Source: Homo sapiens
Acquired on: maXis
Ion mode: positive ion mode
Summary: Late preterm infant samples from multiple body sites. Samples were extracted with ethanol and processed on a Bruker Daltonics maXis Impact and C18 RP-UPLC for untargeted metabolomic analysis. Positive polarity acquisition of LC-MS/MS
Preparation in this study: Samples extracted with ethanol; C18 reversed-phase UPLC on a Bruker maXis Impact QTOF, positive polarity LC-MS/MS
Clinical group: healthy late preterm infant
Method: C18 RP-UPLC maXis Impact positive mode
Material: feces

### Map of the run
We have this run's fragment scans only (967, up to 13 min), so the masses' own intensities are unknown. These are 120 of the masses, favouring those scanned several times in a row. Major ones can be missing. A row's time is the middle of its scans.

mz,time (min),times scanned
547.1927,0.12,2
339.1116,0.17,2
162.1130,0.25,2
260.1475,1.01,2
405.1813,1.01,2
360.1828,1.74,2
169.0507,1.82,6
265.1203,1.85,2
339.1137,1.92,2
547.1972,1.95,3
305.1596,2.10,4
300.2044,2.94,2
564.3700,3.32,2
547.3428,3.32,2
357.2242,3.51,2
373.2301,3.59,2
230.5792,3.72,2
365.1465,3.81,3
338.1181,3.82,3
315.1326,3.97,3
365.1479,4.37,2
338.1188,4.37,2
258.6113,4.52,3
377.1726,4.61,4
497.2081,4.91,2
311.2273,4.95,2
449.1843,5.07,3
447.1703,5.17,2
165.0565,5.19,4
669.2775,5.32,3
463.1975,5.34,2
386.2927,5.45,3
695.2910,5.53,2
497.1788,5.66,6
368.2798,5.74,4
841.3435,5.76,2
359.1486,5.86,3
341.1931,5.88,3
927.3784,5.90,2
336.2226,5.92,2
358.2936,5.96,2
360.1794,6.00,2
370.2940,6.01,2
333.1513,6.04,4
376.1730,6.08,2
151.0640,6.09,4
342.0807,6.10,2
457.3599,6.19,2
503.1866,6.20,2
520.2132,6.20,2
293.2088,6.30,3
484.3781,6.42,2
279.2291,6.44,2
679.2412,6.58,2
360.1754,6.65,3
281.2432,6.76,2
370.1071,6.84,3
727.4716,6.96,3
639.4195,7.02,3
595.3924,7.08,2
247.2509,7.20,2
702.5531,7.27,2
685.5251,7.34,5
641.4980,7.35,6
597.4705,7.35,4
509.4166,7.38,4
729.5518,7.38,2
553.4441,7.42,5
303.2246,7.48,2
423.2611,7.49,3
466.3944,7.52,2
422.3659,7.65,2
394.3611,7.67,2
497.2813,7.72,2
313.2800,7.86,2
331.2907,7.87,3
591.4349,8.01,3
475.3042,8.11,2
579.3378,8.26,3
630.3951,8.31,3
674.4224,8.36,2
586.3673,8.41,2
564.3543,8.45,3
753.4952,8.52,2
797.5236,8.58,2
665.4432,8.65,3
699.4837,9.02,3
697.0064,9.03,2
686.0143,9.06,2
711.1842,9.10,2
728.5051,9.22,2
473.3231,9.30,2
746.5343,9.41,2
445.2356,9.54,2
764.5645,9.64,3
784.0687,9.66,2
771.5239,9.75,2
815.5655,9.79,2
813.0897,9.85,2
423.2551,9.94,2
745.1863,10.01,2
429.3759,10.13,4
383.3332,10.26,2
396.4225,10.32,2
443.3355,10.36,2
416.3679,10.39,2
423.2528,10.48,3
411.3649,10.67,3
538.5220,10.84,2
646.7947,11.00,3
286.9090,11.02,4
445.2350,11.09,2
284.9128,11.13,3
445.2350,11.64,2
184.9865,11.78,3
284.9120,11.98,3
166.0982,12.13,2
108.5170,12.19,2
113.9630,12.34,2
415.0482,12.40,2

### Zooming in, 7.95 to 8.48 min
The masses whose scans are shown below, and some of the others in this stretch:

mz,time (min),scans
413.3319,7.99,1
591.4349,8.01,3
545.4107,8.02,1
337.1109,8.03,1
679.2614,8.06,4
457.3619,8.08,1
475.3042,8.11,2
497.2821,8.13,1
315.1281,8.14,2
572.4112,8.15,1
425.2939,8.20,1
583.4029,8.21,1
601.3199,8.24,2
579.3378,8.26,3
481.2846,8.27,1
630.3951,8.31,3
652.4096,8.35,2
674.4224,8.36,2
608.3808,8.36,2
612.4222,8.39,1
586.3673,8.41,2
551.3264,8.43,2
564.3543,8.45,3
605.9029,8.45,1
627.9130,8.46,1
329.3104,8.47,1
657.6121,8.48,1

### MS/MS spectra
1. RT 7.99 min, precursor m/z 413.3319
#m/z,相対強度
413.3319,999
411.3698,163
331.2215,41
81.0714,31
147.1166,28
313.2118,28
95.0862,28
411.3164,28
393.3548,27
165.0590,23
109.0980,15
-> By mass alone: 95.0862 C7H11+, 81.0714 C6H9+.

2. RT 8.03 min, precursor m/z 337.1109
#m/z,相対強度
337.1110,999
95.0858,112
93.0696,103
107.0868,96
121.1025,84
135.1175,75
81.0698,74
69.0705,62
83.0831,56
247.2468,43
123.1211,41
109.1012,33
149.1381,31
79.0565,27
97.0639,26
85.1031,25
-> By mass alone: 149.1381 C5H17N4O+, 121.1025 C9H13+, 107.0868 C8H11+, 85.1031 C6H13+, 69.0705 C5H9+. Tentative formulas, best first: C13H21O10+, score 0.18; C19H18N2O2P+, score 0.17.

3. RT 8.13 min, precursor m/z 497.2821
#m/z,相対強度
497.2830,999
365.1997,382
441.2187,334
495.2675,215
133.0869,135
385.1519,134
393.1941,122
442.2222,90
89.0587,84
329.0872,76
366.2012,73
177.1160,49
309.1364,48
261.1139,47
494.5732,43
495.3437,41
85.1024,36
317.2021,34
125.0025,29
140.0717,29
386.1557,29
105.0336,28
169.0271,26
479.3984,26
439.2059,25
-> C24H41N4O5S+; most likely C24H40N4O5S as [M+H]+. No structure assigned. This scan alone may not settle the call. Confidence 0.74.
Structure candidates for C24H40N4O5S [M+H]+, most likely first: 0.35 Cc1c(C)c(S(=O)(=O)NC(N)=NCCCC(N)C(=O)OC(C)(C)C)c(C)c2c1OC(C)(C)CC2; 0.04 Cc1c(C)c(S(=O)(=O)NC(N)=NCCCCNC(=O)OC(C)(C)C)c(C)c2c1OC(C)(C)CC2; 0.61 other
Annotated peaks: 497.2830 precursor; 441.2187 C20H33N4O5S+ loss of C4H8; 439.2059 C20H31N4O5S+ loss of C4H10; 393.1941 C19H29N4O3S+; 385.1519 C16H25N4O5S+; 309.1364 C14H21N4O2S+; 177.1160 C6H17N4S+; 140.0717 C7H10NO2+; 105.0336 C7H5O+; 85.1024 C6H13+

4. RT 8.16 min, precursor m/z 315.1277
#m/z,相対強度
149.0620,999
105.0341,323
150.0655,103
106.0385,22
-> Tentative composition C18H19O5+. Some main peaks are unassigned, so the spectrum may be mixed.

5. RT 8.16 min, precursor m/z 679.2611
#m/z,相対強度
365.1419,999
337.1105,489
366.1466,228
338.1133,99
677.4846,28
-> Tentative formulas, best first: C33H43O15+, score 0.33.

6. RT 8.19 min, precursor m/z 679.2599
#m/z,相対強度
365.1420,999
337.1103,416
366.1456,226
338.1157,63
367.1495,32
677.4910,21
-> Tentative formulas, best first: C33H43O15+, score 0.34.

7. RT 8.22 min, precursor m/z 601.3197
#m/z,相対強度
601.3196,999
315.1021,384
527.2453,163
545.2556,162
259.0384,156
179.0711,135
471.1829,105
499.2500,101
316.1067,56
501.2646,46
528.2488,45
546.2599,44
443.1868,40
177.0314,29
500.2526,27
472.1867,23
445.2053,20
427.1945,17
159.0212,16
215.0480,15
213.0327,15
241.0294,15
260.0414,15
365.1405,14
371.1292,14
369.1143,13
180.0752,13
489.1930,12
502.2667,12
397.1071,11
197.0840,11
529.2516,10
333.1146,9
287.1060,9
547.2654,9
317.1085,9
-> Tentative composition C28H51NaO10P+. This scan alone may not settle the call.

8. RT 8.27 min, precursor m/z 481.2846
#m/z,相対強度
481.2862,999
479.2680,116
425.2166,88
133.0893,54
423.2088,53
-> Tentative composition C32H37N2O2+. This scan alone may not settle the call.

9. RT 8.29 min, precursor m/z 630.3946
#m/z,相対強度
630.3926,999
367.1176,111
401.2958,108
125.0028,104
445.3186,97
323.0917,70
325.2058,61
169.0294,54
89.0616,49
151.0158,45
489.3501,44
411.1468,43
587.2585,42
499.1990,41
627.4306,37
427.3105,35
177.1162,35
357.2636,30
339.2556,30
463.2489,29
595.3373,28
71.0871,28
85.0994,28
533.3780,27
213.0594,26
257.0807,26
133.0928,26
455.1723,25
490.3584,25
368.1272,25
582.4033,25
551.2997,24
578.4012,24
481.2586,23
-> Mass differences fit C8H13NO5 to 427.3105. By mass alone: 89.0616 C4H9O2+, 85.0994 C6H13+, 71.0871 C5H11+. Commonly read as 89.0616 (polyethylene glycol unit), though other structures fit.

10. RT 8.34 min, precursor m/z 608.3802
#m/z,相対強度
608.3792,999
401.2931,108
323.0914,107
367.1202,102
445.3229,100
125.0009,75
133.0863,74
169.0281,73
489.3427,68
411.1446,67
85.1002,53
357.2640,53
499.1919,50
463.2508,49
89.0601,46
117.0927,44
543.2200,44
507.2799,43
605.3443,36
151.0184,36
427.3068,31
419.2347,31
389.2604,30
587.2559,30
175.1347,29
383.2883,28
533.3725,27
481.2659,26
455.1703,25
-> By mass alone: 89.0601 C4H9O2+, 85.1002 C6H13+. Commonly read as 89.0601 (polyethylene glycol unit), though other structures fit.

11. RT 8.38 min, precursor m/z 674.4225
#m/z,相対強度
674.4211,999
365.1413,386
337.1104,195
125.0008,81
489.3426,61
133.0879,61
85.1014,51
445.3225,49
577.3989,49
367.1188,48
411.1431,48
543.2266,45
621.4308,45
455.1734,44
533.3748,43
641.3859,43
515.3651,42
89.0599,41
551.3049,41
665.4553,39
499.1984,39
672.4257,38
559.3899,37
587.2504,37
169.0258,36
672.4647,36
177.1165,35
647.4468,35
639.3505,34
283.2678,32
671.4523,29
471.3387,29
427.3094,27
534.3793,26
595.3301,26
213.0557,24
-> By mass alone: 89.0599 C4H9O2+, 85.1014 C6H13+.

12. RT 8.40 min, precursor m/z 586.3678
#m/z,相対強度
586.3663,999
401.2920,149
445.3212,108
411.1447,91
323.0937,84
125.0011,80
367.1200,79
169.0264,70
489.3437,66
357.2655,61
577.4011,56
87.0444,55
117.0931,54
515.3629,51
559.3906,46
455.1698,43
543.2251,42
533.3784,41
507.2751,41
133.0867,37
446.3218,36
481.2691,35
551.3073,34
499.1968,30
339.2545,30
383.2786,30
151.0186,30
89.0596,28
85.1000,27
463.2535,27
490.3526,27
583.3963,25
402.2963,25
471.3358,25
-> By mass alone: 89.0596 C4H9O2+, 87.0444 C4H7O2+, 85.1000 C6H13+. Commonly read as 89.0596 (polyethylene glycol unit), though other structures fit.

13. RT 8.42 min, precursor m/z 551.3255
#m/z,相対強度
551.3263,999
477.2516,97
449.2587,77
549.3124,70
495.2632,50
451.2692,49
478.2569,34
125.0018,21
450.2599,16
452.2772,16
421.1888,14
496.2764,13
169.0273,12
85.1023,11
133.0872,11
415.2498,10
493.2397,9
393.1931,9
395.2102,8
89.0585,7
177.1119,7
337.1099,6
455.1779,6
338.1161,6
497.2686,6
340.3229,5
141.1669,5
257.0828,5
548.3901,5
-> C33H44FN2O4+; most likely C33H43FN2O4 as [M+H]+. No structure assigned. This scan alone may not settle the call. Confidence 0.71.
Structure candidates for C33H43FN2O4 [M+H]+, most likely first: 0.27 Cc1nc2c(cc(C3CCC(C)(C)CC3)n2C)c(-c2cc(F)c3c(c2C)CCCO3)c1C(OC(C)(C)C)C(=O)O; 0.73 other
Annotated peaks: 551.3263 precursor; 495.2632 C29H36FN2O4+ loss of C4H8; 477.2516 C29H34FN2O3+ loss of C4H10O; 421.1888 C25H26FN2O3+; 338.1161 C20H17FNO3+; 257.0828 C15H13O4+; 85.1023 C6H13+

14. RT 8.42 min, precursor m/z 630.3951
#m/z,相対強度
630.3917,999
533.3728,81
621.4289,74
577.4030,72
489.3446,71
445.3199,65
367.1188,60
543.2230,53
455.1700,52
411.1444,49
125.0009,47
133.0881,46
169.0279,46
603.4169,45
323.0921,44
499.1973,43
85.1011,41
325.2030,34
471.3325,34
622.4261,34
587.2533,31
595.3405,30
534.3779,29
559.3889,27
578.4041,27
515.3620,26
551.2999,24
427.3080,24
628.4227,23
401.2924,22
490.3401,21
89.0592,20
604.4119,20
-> By mass alone: 89.0592 C4H9O2+, 85.1011 C6H13+. Commonly read as 89.0592 (polyethylene glycol unit), though other structures fit.

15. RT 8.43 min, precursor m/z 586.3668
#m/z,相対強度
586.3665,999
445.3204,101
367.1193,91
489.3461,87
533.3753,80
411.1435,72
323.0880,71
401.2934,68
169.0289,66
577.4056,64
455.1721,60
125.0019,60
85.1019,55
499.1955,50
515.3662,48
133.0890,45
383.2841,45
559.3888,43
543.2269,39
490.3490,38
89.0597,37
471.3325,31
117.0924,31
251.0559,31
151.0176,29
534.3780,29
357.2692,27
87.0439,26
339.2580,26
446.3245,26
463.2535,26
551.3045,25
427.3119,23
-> Mass differences fit C8H13NO5 to 383.2841. By mass alone: 89.0597 C4H9O2+, 87.0439 C4H7O2+, 85.1019 C6H13+. Commonly read as 89.0597 (polyethylene glycol unit), though other structures fit.

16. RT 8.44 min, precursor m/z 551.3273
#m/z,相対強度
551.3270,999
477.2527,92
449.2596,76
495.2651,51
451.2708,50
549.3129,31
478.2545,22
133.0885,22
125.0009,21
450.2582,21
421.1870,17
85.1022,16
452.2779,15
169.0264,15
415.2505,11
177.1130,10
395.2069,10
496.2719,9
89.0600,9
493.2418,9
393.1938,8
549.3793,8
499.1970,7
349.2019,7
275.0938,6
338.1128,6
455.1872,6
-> C33H44FN2O4+; most likely C33H43FN2O4 as [M+H]+. No structure assigned. This scan alone may not settle the call. Confidence 0.71.
Structure candidates for C33H43FN2O4 [M+H]+, most likely first: 0.27 Cc1nc2c(cc(C3CCC(C)(C)CC3)n2C)c(-c2cc(F)c3c(c2C)CCCO3)c1C(OC(C)(C)C)C(=O)O; 0.73 other
Annotated peaks: 551.3270 precursor; 495.2651 C29H36FN2O4+ loss of C4H8; 477.2527 C29H34FN2O3+ loss of C4H10O; 451.2708 C31H35N2O+; 450.2582 C32H33FN+; 395.2069 C25H28FO3+; 169.0264 C6H5N2O4+; 85.1022 C6H13+

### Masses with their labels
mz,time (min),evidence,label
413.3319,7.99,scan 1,unlabelled
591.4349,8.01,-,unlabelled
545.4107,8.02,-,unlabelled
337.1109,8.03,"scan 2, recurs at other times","unlabelled (perhaps background, or a peak's tail)"
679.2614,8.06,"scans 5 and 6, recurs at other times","unlabelled (perhaps background, or a peak's tail)"
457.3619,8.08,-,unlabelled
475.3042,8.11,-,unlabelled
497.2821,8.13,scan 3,probably C24H40N4O5S [M+H]+
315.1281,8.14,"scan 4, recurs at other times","tentatively C18H19O5+ (the spectrum may be mixed) (perhaps background, or a peak's tail)"
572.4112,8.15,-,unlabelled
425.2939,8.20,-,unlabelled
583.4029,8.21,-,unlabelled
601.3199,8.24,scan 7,tentatively C28H51NaO10P+
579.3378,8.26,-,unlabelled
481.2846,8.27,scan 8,tentatively C32H37N2O2+
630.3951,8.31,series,"probably an ethoxylated polymer, one of a series 44.026 Da apart in neutral mass"
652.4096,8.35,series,"probably an ethoxylated polymer, one of a series 44.026 Da apart in neutral mass"
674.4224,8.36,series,"probably an ethoxylated polymer, one of a series 44.026 Da apart in neutral mass"
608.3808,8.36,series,"probably an ethoxylated polymer, one of a series 44.026 Da apart in neutral mass"
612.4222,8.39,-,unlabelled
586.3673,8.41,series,"probably an ethoxylated polymer, one of a series 44.026 Da apart in neutral mass"
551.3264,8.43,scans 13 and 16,probably C33H43FN2O4 [M+H]+
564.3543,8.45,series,"probably an ethoxylated polymer, one of a series 44.026 Da apart in neutral mass"
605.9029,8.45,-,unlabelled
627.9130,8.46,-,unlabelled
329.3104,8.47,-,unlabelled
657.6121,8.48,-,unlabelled